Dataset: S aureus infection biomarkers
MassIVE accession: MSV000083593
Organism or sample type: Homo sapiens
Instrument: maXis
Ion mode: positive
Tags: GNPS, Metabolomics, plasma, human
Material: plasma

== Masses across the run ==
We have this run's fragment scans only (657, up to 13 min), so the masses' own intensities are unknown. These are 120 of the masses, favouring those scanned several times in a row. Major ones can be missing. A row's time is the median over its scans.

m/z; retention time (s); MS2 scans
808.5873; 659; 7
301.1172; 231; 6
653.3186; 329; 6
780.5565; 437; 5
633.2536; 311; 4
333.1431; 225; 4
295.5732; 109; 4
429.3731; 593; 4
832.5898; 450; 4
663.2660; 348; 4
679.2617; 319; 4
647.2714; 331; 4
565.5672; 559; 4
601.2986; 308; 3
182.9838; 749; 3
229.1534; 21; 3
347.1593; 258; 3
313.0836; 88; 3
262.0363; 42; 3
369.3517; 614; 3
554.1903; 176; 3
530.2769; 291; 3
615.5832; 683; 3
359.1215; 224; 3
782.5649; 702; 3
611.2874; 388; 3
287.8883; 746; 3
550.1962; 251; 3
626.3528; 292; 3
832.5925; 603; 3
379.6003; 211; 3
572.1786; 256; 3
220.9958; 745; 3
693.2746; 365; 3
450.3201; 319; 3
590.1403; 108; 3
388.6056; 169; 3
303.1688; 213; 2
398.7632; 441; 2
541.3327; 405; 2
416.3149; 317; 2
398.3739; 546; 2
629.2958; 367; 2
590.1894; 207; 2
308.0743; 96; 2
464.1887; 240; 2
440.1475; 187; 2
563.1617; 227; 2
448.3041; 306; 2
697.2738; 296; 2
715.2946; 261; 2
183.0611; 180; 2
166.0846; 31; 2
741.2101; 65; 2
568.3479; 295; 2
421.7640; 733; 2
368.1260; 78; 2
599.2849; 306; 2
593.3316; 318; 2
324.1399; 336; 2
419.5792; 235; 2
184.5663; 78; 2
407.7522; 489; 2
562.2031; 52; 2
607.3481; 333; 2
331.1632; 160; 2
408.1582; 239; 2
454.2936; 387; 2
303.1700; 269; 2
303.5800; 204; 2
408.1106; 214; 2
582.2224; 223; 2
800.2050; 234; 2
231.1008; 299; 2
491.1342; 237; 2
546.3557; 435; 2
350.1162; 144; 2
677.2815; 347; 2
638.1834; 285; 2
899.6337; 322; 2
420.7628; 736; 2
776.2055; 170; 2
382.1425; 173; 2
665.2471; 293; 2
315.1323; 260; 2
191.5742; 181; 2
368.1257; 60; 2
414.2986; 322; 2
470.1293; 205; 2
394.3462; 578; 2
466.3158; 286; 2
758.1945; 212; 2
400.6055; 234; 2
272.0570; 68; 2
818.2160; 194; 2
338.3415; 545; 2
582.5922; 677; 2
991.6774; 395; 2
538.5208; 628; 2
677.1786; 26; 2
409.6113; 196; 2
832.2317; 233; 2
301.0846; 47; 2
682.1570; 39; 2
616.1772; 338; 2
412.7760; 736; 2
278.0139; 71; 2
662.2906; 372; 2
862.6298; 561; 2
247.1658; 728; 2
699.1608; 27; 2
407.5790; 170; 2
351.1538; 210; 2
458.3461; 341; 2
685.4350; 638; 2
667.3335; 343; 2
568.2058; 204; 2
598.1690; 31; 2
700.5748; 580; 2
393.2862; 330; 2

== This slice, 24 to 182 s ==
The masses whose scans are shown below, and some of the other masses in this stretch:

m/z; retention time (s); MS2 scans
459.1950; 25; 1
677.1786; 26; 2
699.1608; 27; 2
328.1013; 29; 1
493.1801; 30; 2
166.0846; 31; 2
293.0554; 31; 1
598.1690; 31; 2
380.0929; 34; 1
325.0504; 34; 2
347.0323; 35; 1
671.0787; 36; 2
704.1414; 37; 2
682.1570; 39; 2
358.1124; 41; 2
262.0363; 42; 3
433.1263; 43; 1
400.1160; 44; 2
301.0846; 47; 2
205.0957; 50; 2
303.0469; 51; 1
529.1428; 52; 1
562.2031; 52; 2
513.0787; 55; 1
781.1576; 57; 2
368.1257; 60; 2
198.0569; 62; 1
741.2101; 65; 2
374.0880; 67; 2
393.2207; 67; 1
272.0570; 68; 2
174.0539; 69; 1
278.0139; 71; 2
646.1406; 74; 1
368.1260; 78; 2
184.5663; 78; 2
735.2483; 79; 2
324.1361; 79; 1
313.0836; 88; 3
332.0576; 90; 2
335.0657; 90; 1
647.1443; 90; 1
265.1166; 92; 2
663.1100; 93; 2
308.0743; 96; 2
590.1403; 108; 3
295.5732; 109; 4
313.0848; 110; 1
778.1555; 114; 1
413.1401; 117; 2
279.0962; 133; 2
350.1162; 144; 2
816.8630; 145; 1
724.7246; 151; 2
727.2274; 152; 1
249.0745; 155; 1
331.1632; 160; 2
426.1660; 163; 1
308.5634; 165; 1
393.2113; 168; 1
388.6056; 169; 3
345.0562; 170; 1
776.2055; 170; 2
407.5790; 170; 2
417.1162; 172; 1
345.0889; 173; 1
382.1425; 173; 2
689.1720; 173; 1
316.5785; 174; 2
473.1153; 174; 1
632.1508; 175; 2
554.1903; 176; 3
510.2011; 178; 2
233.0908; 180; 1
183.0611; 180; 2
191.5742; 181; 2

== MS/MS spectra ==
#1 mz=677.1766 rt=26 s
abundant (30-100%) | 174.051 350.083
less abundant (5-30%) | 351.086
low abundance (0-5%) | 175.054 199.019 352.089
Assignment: Composition C28H34N2NaO16+; not identified further. Likely class: Organooxygen compounds.
Fragment ions: 174.051 = C8H9NNaO2+

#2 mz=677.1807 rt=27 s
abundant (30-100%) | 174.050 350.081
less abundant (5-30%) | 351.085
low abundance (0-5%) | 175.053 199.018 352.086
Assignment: Composition C28H34N2NaO16+; not identified further.
Fragment ions: 174.050 = C8H9NNaO2+

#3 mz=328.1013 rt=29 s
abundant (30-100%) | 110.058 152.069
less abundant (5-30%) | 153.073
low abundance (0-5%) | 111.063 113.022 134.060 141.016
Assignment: Tentatively CC(=O)Nc1ccccc1OC1OC(C(=O)O)C(O)C(O)C1O or a related isomer (C14H17NO8, [M+H]+).
Fragment ions: 110.058 = C6H8NO+; 141.016 = C6H5O4+; 152.069 = C8H10NO2+

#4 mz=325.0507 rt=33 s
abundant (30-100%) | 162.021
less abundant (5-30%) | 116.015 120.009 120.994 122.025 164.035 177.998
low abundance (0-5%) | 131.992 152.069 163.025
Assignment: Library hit: N,N'-Diacetyl-L-cystine; C10H16N2O6S2; [M+H]+; CC(=O)NC(CSSCC(NC(C)=O)C(=O)O)C(=O)O.
Fragment ions: 116.015 = C4H6NOS+; 120.009 = C3H6NO2S+; 120.994 = C3H5O3S+; 122.025 = C3H8NO2S+; 162.021 = C5H8NO3S+ from *SCC(NC(C)=O)C(=O)O; 177.998 = C5H8NO2S2+

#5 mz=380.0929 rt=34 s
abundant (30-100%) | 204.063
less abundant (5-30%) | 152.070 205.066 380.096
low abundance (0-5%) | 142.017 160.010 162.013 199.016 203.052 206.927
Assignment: C15H19NNaO9+; most likely C15H19NO9 as [M+Na]+. No structure assigned.
Fragment ions: 152.070 = C8H10NO2+; 204.063 = C9H11NNaO3+; 380.096 = C15H19NNaO9+ (precursor)

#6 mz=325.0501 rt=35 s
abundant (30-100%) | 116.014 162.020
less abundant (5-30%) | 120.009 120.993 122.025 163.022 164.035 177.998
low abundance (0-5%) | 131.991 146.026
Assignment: [M+H]+ of N,N'-Diacetyl-L-cystine (C10H16N2O6S2); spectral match. CC(=O)NC(CSSCC(NC(C)=O)C(=O)O)C(=O)O.
Fragment ions: 116.014 = C4H6NOS+; 120.009 = C3H6NO2S+; 120.993 = C3H5O3S+; 146.026 = C5H8NO2S+; 162.020 = C5H8NO3S+ from *SCC(NC(C)=O)C(=O)O; 164.035 = C5H10NO3S+ from *SCC(NC(C)=O)C(=O)O; 177.998 = C5H8NO2S2+

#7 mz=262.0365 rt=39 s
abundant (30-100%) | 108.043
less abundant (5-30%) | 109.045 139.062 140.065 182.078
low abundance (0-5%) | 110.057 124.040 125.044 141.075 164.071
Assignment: C9H12NO6S+; most likely C9H11NO6S as [M+H]+. No structure assigned.
Fragment ions: 108.043 = C6H6NO+; 182.078 = C9H12NO3+
Possible structures for C9H11NO6S [M+H]+ (probability): (4-acetamido-2-methoxyphenyl) hydrogen sulfate, COc1cc(NC(C)=O)ccc1OS(=O)(=O)O (0.44); COc1ccc(NC(C)=O)cc1OS(=O)(=O)O (in silico) (0.08); none of these (0.48)

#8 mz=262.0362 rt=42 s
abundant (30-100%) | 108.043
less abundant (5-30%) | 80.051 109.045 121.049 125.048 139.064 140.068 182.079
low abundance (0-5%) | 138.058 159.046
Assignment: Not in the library, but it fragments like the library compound (CC(=O)Nc1ccc(OS(=O)(=O)O)cc1O) offset by +14.0157 = +CH2. 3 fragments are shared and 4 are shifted. Likely C9H11NO6S, observed as [M+H]+. The scaffold is a hypothesis.
Fragment ions: 108.043 = C6H6NO+; 140.068 = C7H10NO2+; 182.079 = C9H12NO3+

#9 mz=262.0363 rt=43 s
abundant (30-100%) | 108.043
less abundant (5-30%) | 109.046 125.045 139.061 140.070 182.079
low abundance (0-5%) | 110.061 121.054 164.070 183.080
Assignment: Formula candidates: C10H10F2NO3S+ 0.16. Mass differences fit SO3 to 182.079.

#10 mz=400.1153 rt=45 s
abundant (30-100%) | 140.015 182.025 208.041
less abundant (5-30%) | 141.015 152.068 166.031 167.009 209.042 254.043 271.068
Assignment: [M+H]+ of C16H21N3O7S, probably CC(=O)Nc1ccc(O)c(SCC(NC(=O)CCC(N)C(=O)O)C(=O)O)c1. Likely class: Carboxylic acids and derivatives.
Fragment ions: 140.015 = C6H6NOS+; 166.031 = C8H8NOS+; 182.025 = C8H8NO2S+ from *Sc1cc(NC(C)=O)ccc1O; 271.068 = C14H11N2O4+
Possible structures for C16H21N3O7S [M+H]+ (probability): CC(=O)Nc1ccc(O)c(SCC(NC(=O)CCC(N)C(=O)O)C(=O)O)c1 (0.75); none of these (0.25)

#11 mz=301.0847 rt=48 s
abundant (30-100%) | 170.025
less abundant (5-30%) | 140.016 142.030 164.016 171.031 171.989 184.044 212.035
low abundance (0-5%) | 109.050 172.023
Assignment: C12H17N2O5S+; most likely C12H16N2O5S as [M+H]+. No structure assigned. Likely class: Carboxylic acids and derivatives.
Fragment ions: 109.050 = C3H9O4+; 140.016 = C6H6NOS+; 142.030 = C6H8NOS+; 164.016 = C8H6NOS+; 170.025 = C7H8NO2S+; 172.023 = C6H6NO5+; 184.044 = C8H10NO2S+; 212.035 = C9H10NO3S+

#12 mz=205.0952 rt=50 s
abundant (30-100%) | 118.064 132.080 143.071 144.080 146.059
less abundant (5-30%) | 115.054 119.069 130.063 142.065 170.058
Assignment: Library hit: Tryptophan; C11H12N2O2; [M+H]+; NC(Cc1c[nH]c2ccccc12)C(=O)O.
Fragment ions: 115.054 = C9H7+; 118.064 = C8H8N+ from *c1c[nH]c2ccccc12; 130.063 = C9H8N+ indolylmethyl (quinolinium); 132.080 = C9H10N+ from *Cc1c[nH]c2ccccc12; 142.065 = C10H8N+; 144.080 = C10H10N+; 146.059 = C9H8NO+; 170.058 = C11H8NO+

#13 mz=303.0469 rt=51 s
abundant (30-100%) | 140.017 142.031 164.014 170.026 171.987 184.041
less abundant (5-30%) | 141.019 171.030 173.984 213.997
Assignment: C11H15N2O4S2+; most likely C11H14N2O4S2 as [M+H]+. No structure assigned.
Fragment ions: 140.017 = C6H6NOS+; 142.031 = C6H8NOS+; 164.014 = C8H6NOS+; 170.026 = C7H8NO2S+; 171.987 = C6H6NOS2+; 173.984 = C5H4NO4S+; 184.041 = C8H10NO2S+; 213.997 = C8H8NO2S2+
Possible structures for C11H14N2O4S2 [M+H]+ (probability): CC(=O)Nc1ccc(O)cc1SSCC(N)C(=O)O (in silico) (0.11); CC(=O)Nc1ccc(O)c(SSCC(N)C(=O)O)c1 (in silico) (0.09); none of these (0.80)

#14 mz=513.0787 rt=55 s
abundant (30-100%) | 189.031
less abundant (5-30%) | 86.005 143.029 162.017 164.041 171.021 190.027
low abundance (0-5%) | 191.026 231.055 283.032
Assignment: Formula candidates: C20H21N2O12S+ 0.17.

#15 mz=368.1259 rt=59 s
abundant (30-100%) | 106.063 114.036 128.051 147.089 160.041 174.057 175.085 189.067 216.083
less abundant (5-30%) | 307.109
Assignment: C16H22N3O5S+; most likely C16H21N3O5S as [M+H]+. No structure assigned. Likely class: Carboxylic acids and derivatives.
Fragment ions: 106.063 = C7H8N+; 114.036 = C5H8NS+; 128.051 = C6H10NS+; 147.089 = C9H11N2+; 160.041 = C6H10NO2S+; 174.057 = C7H12NO2S+; 175.085 = C10H11N2O+; 216.083 = C13H14NS+; 307.109 = C15H19N2O3S+
Possible structures for C16H21N3O5S [M+H]+ (probability): CC1(C)SC(C(NC(=O)C(N)c2ccccc2)C(=O)O)NC1C(=O)O (0.48); none of these (0.52)

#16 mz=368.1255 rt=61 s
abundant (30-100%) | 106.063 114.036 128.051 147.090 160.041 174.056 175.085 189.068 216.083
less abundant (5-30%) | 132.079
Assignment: C16H22N3O5S+; most likely C16H21N3O5S as [M+H]+. No structure assigned.
Fragment ions: 106.063 = C7H8N+; 114.036 = C5H8NS+; 128.051 = C6H10NS+; 132.079 = C9H10N+; 147.090 = C9H11N2+; 160.041 = C6H10NO2S+; 174.056 = C7H12NO2S+; 175.085 = C10H11N2O+; 216.083 = C13H14NS+
Possible structures for C16H21N3O5S [M+H]+ (probability): CC1(C)SC(C(NC(=O)C(N)c2ccccc2)C(=O)O)NC1C(=O)O (0.48); none of these (0.52)

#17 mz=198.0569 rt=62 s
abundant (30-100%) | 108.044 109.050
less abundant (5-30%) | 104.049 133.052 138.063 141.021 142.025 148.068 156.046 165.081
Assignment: Composition C9H12NO2S+; not identified further.
Fragment ions: 104.049 = C7H6N+; 108.044 = C6H6NO+; 156.046 = C7H10NOS+

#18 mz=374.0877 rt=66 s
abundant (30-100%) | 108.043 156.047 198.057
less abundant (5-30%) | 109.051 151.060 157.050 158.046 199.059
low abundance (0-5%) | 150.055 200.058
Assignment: C15H20NO8S+; most likely C15H19NO8S as [M+H]+. No structure assigned.
Fragment ions: 108.043 = C6H6NO+; 151.060 = C5H11O5+; 156.047 = C7H10NOS+; 158.046 = C6H8NO4+; 198.057 = C9H12NO2S+; 200.058 = C5H14NO5S+
Possible structures for C15H19NO8S [M+H]+ (probability): CSc1cc(NC(C)=O)ccc1OC1OC(C(=O)O)C(O)C(O)C1O (0.45); CSc1cc(OC2OC(C(=O)O)C(O)C(O)C2O)ccc1NC(C)=O (in silico) (0.03); none of these (0.52)

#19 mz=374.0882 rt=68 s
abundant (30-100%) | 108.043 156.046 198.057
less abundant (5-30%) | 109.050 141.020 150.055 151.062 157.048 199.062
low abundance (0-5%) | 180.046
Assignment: C15H20NO8S+; most likely C15H19NO8S as [M+H]+. No structure assigned.
Fragment ions: 108.043 = C6H6NO+; 109.050 = C3H9O4+; 141.020 = C3H9O4S+; 150.055 = C8H8NO2+; 156.046 = C7H10NOS+; 180.046 = C9H10NOS+; 198.057 = C9H12NO2S+
Possible structures for C15H19NO8S [M+H]+ (probability): CSc1cc(NC(C)=O)ccc1OC1OC(C(=O)O)C(O)C(O)C1O (0.45); CSc1cc(OC2OC(C(=O)O)C(O)C(O)C2O)ccc1NC(C)=O (in silico) (0.03); none of these (0.52)

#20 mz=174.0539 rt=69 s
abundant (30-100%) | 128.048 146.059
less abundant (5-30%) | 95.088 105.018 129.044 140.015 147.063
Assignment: C10H8NO2+; most likely C10H7NO2 as [M+H]+. No structure assigned.
Fragment ions: 128.048 = C9H6N+; 146.059 = C9H8NO+
Possible structures for C10H7NO2 [M+H]+ (probability): 2-quinolinecarboxylic acid, O=C(O)c1ccc2ccccc2n1 (0.45); none of these (0.55)

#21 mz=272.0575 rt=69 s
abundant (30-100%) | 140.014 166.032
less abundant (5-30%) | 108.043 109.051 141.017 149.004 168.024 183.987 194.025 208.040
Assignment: Mass differences fit CH2O2 + H2O to 208.040, C5H8O4 to 140.014.

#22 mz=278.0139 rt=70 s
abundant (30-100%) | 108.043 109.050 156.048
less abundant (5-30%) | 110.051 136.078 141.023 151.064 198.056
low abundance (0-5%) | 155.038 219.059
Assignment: C9H12NO5S2+; most likely C9H11NO5S2 as [M+H]+. No structure assigned. Likely class: Organic sulfuric acids and derivatives.
Fragment ions: 108.043 = C6H6NO+; 109.050 = C3H9O4+; 156.048 = C7H10NOS+; 198.056 = C9H12NO2S+
Possible structures for C9H11NO5S2 [M+H]+ (probability): 3-(methylthio)acetaminophen sulfate, CSc1cc(NC(C)=O)ccc1OS(=O)(=O)O (0.40); none of these (0.60)

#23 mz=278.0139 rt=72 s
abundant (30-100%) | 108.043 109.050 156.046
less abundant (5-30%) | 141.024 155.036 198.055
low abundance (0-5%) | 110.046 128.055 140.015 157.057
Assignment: C9H12NO5S2+; most likely C9H11NO5S2 as [M+H]+. No structure assigned.
Fragment ions: 108.043 = C6H6NO+; 109.050 = C3H9O4+; 140.015 = C6H6NOS+; 156.046 = C7H10NOS+; 198.055 = C9H12NO2S+
Possible structures for C9H11NO5S2 [M+H]+ (probability): 3-(methylthio)acetaminophen sulfate, CSc1cc(NC(C)=O)ccc1OS(=O)(=O)O (0.40); none of these (0.60)

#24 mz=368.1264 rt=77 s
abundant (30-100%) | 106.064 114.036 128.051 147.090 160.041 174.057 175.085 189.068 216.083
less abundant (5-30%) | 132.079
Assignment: C16H22N3O5S+; most likely C16H21N3O5S as [M+H]+. No structure assigned. Likely class: Carboxylic acids and derivatives.
Fragment ions: 106.064 = C7H8N+; 114.036 = C5H8NS+; 128.051 = C6H10NS+; 132.079 = C9H10N+; 147.090 = C9H11N2+; 160.041 = C6H10NO2S+; 174.057 = C7H12NO2S+; 175.085 = C10H11N2O+
Possible structures for C16H21N3O5S [M+H]+ (probability): CC1(C)SC(C(NC(=O)C(N)c2ccccc2)C(=O)O)NC1C(=O)O (0.48); none of these (0.52)

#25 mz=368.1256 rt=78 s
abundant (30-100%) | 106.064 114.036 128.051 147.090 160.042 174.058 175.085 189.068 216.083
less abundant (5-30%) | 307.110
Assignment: C16H22N3O5S+; most likely C16H21N3O5S as [M+H]+. No structure assigned. Likely class: Carboxylic acids and derivatives.
Fragment ions: 106.064 = C7H8N+; 114.036 = C5H8NS+; 128.051 = C6H10NS+; 147.090 = C9H11N2+; 160.042 = C6H10NO2S+; 174.058 = C7H12NO2S+; 175.085 = C10H11N2O+; 307.110 = C15H19N2O3S+
Possible structures for C16H21N3O5S [M+H]+ (probability): CC1(C)SC(C(NC(=O)C(N)c2ccccc2)C(=O)O)NC1C(=O)O (0.48); none of these (0.52)

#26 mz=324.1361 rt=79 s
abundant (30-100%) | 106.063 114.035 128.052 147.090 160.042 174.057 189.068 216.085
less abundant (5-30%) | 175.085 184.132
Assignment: [M+H]+ of C15H21N3O3S, probably CC1(C)SC(CNC(=O)C(N)c2ccccc2)NC1C(=O)O.
Fragment ions: 106.063 = C7H8N+ from *C(N)c1ccccc1; 114.035 = C5H8NS+; 128.052 = C6H10NS+; 147.090 = C9H11N2+; 160.042 = C6H10NO2S+ from *C1NC(C(=O)O)C(C)(C)S1; 174.057 = C7H12NO2S+ from *CC1NC(C(=O)O)C(C)(C)S1; 175.085 = C10H11N2O+; 184.132 = C10H18NO2+; 189.068 = C7H13N2O2S+ from *NCC1NC(C(=O)O)C(C)(C)S1; 216.085 = C13H14NS+
Possible structures for C15H21N3O3S [M+H]+ (probability): CC1(C)SC(CNC(=O)C(N)c2ccccc2)NC1C(=O)O (0.76); none of these (0.24)

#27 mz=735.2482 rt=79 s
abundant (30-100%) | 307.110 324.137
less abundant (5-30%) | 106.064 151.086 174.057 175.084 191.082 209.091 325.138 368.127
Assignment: Appears at about the same time as scan 24, and the two masses fit one molecule, C16H21N3O5S, as [M+H]+ there and [2M+H]+ here. That would make the ion C32H43N6O10S2+.
Fragment ions: 106.064 = C7H8N+; 151.086 = C8H11N2O+; 174.057 = C7H12NO2S+; 209.091 = C10H13N2O3+

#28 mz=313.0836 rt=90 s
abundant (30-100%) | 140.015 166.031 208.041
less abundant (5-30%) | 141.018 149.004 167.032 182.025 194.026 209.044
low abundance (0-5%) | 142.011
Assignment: [M+H]+ of C13H16N2O5S, probably Acetaminophen mercapturate, CC(=O)Nc1ccc(O)c(SCC(NC(C)=O)C(=O)O)c1. Likely class: Carboxylic acids and derivatives.
Fragment ions: 140.015 = C6H6NOS+; 149.004 = C8H5OS+; 166.031 = C8H8NOS+; 182.025 = C8H8NO2S+ from *Sc1cc(NC(C)=O)ccc1O; 194.026 = C9H8NO2S+; 208.041 = C10H10NO2S+
Possible structures for C13H16N2O5S [M+H]+ (probability): Acetaminophen mercapturate, CC(=O)Nc1ccc(O)c(SCC(NC(C)=O)C(=O)O)c1 (0.79); none of these (0.21)

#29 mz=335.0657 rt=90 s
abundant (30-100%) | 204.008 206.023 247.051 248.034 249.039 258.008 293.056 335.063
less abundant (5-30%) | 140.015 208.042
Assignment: Elutes with scan 28, and together they fit one molecule, C13H16N2O5S, as [M+H]+ there and [M+Na]+ here. [M+Na]+ of C13H16N2O5S; best candidate, uncertain: Acetaminophen mercapturate, CC(=O)Nc1ccc(O)c(SCC(NC(C)=O)C(=O)O)c1.
Fragment ions: 140.015 = C6H6NOS+; 204.008 = C8H7NNaO2S+; 206.023 = C8H9NNaO2S+; 208.042 = C10H10NO2S+; 293.056 = C11H14N2NaO4S+; 335.063 = C13H16N2NaO5S+ (precursor)
Possible structures for C13H16N2O5S [M+Na]+ (probability): Acetaminophen mercapturate, CC(=O)Nc1ccc(O)c(SCC(NC(C)=O)C(=O)O)c1 (0.69); none of these (0.31)

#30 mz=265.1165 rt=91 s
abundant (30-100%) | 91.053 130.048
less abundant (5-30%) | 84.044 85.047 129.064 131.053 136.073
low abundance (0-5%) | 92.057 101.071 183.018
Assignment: Putatively Phenylacetylglutamine (C13H16N2O4, [M+H]+): NC(=O)CCC(NC(=O)Cc1ccccc1)C(=O)O.
Fragment ions: 84.044 = C4H6NO+; 91.053 = C7H7+ benzyl/tropylium; 101.071 = C4H9N2O+; 129.064 = C5H9N2O2+; 130.048 = C5H8NO3+ from *C(CCC(N)=O)C(=O)O; 136.073 = C8H10NO+ from *NC(=O)Cc1ccccc1

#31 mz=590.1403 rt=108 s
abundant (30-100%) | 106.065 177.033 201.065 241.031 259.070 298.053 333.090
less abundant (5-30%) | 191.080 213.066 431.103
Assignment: C22H32N5O8S3+; most likely C22H31N5O8S3 as [M+H]+. No structure assigned.
Fragment ions: 106.065 = C7H8N+; 191.080 = C10H11N2O2+
Possible structures for C22H31N5O8S3 [M+H]+ (probability): CC1(C)SC(C(NC(=O)C(N)c2ccccc2)C(=O)NC(CSSCC(N)C(=O)O)C(=O)O)NC1C(=O)O (in silico) (0.21); none of these (0.79)

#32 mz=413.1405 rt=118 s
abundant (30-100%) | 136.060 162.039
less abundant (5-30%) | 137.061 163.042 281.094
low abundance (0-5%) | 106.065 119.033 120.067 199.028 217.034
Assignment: [M+H]+ of N6-Threonylcarbamoyladenosine (C15H20N6O8); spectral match. CC(O)C(NC(=O)Nc1ncnc2c1ncn2C1OC(CO)C(O)C1O)C(=O)O.
Fragment ions: 281.094 = C9H17N2O8+

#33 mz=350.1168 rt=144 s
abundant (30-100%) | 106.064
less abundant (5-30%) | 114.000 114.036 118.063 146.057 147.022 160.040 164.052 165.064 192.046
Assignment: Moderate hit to Ampicillin, CC1(C)SC2C(NC(=O)C(N)c3ccccc3)C(=O)N2C1C(=O)O; C16H19N3O4S as [M+H]+. The formula is firmer than the structure.
Fragment ions: 106.064 = C7H8N+; 114.000 = C4H4NOS+; 114.036 = C5H8NS+; 118.063 = C8H8N+; 160.040 = C6H10NO2S+; 164.052 = C9H10NS+; 165.064 = C8H9N2O2+; 192.046 = C10H10NOS+

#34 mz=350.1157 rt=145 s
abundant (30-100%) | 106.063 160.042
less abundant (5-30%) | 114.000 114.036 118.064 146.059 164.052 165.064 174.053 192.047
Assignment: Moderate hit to Ampicillin, CC1(C)SC2C(NC(=O)C(N)c3ccccc3)C(=O)N2C1C(=O)O; C16H19N3O4S as [M+H]+. The formula is firmer than the structure.
Fragment ions: 106.063 = C7H8N+; 114.000 = C4H4NOS+; 114.036 = C5H8NS+; 118.064 = C8H8N+; 146.059 = C9H8NO+; 160.042 = C6H10NO2S+; 164.052 = C9H10NS+; 165.064 = C8H9N2O2+; 174.053 = C10H8NO2+; 192.047 = C10H10NOS+

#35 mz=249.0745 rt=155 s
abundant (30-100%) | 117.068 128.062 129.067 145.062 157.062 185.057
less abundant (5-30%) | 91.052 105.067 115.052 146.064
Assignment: C13H13O5+; most likely C13H12O5 as [M+H]+. No structure assigned.
Fragment ions: 91.052 = C7H7+; 115.052 = C9H7+; 117.068 = C9H9+; 129.067 = C10H9+; 145.062 = C10H9O+; 185.057 = C12H9O2+

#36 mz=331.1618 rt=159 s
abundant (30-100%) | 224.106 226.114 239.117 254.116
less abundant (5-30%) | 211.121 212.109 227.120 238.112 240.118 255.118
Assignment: Ion formula probably C18H23N2O4+.
Fragment ions: 211.121 = C14H15N2+; 224.106 = C15H14NO+; 239.117 = C15H15N2O+; 254.116 = C16H16NO2+

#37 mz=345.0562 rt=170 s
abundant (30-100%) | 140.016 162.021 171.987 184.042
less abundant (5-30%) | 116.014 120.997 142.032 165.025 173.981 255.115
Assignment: Formula candidates: C13H17N2O5S2+ 0.15.

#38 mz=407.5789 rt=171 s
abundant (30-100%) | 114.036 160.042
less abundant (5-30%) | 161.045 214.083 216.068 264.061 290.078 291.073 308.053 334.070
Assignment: No confident match or formula.

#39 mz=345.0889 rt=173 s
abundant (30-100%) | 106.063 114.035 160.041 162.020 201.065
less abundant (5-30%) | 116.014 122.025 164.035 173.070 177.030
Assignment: Formula candidates: C17H17N2O4S+ 0.38.

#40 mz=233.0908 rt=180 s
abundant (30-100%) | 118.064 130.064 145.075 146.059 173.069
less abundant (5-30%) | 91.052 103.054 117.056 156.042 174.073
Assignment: Composition C12H13N2O3+; not identified further.
Fragment ions: 91.052 = C7H7+; 103.054 = C8H7+; 118.064 = C8H8N+; 130.064 = C9H8N+; 145.075 = C9H9N2+; 146.059 = C9H8NO+; 156.042 = C10H6NO+; 173.069 = C10H9N2O+

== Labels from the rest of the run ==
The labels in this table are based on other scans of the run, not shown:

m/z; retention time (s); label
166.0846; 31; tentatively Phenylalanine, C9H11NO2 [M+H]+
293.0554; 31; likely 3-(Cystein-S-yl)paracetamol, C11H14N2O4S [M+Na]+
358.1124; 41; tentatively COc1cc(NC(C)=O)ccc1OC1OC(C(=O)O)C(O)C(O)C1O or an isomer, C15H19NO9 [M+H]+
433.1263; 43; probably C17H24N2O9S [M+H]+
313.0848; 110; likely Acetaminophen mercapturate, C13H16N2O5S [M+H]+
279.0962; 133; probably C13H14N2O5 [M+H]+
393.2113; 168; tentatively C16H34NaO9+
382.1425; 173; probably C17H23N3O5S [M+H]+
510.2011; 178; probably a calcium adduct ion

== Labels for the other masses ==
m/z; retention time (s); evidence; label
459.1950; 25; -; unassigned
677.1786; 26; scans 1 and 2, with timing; probably [2M+Na]+ of the molecule that gives 328.1013 (tentatively CC(=O)Nc1ccccc1OC1OC(C(=O)O)C(O)C(O)C1O or an isomer)
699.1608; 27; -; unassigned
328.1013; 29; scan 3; tentatively CC(=O)Nc1ccccc1OC1OC(C(=O)O)C(O)C(O)C1O or an isomer, C14H17NO8 [M+H]+
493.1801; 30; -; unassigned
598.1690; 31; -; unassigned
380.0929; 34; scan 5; probably C15H19NO9 [M+Na]+
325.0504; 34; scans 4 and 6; putatively N,N'-Diacetyl-L-cystine, C10H16N2O6S2 [M+H]+
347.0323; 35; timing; probably [M+Na]+ of the molecule that gives 325.0504 (putatively N,N'-Diacetyl-L-cystine)
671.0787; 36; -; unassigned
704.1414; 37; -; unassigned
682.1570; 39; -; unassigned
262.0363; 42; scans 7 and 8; probably C9H11NO6S [M+H]+
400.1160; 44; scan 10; likely CC(=O)Nc1ccc(O)c(SCC(NC(=O)CCC(N)C(=O)O)C(=O)O)c1, C16H21N3O7S [M+H]+
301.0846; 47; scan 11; probably C12H16N2O5S [M+H]+
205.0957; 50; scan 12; putatively Tryptophan, C11H12N2O2 [M+H]+
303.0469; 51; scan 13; probably C11H14N2O4S2 [M+H]+
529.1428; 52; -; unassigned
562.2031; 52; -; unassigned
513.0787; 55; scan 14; unassigned
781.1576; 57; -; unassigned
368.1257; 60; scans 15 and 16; probably C16H21N3O5S [M+H]+
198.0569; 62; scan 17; C9H12NO2S+
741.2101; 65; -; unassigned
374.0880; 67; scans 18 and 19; probably C15H19NO8S [M+H]+
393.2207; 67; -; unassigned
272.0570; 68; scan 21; unassigned
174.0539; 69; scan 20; probably C10H7NO2 [M+H]+
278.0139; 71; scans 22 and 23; probably C9H11NO5S2 [M+H]+
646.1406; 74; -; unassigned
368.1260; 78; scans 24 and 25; probably C16H21N3O5S [M+H]+
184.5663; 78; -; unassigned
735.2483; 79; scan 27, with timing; probably [2M+H]+ of the molecule that gives 368.1260 (C16H21N3O5S)
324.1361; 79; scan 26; likely CC1(C)SC(CNC(=O)C(N)c2ccccc2)NC1C(=O)O, C15H21N3O3S [M+H]+
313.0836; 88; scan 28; likely Acetaminophen mercapturate, C13H16N2O5S [M+H]+
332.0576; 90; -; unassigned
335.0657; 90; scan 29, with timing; probably [M+Na]+ of the molecule that gives 313.0836 (likely Acetaminophen mercapturate)
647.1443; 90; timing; probably [2M+Na]+ of the molecule that gives 313.0836 (likely Acetaminophen mercapturate)
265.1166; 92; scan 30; putatively Phenylacetylglutamine, C13H16N2O4 [M+H]+
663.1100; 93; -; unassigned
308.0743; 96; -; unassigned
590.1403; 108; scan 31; probably C22H31N5O8S3 [M+H]+
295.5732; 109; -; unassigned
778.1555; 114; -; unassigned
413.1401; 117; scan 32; putatively N6-Threonylcarbamoyladenosine, C15H20N6O8 [M+H]+
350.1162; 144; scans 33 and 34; tentatively Ampicillin or an isomer, C16H19N3O4S [M+H]+
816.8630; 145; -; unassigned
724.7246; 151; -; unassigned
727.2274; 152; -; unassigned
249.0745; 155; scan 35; probably C13H12O5 [M+H]+
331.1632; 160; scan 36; tentatively C18H23N2O4+
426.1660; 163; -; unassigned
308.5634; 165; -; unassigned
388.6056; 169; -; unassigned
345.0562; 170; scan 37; unassigned
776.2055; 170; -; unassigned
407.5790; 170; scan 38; unassigned
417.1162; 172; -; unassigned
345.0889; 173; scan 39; unassigned
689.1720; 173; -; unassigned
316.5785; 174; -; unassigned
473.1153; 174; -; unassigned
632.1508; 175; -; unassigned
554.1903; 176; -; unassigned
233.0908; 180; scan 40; C12H13N2O3+
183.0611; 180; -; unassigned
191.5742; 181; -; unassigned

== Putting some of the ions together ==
- At 29 s, 2 masses probably come from one molecule, tentatively CC(=O)Nc1ccccc1OC1OC(C(=O)O)C(O)C(O)C1O or an isomer (C14H17NO8): 328.1013 [M+H]+ and 677.1786 [2M+Na]+.
- At 34 s, 2 masses probably come from one molecule, putatively N,N'-Diacetyl-L-cystine (C10H16N2O6S2): 325.0504 [M+H]+ and 347.0323 [M+Na]+.
- At 78 s, 2 masses probably come from one molecule, C16H21N3O5S: 368.1260 [M+H]+ and 735.2483 [2M+H]+.
- At 88 s, 3 masses probably come from one molecule, likely Acetaminophen mercapturate (C13H16N2O5S): 313.0836 [M+H]+, 335.0657 [M+Na]+ and 647.1443 [2M+Na]+.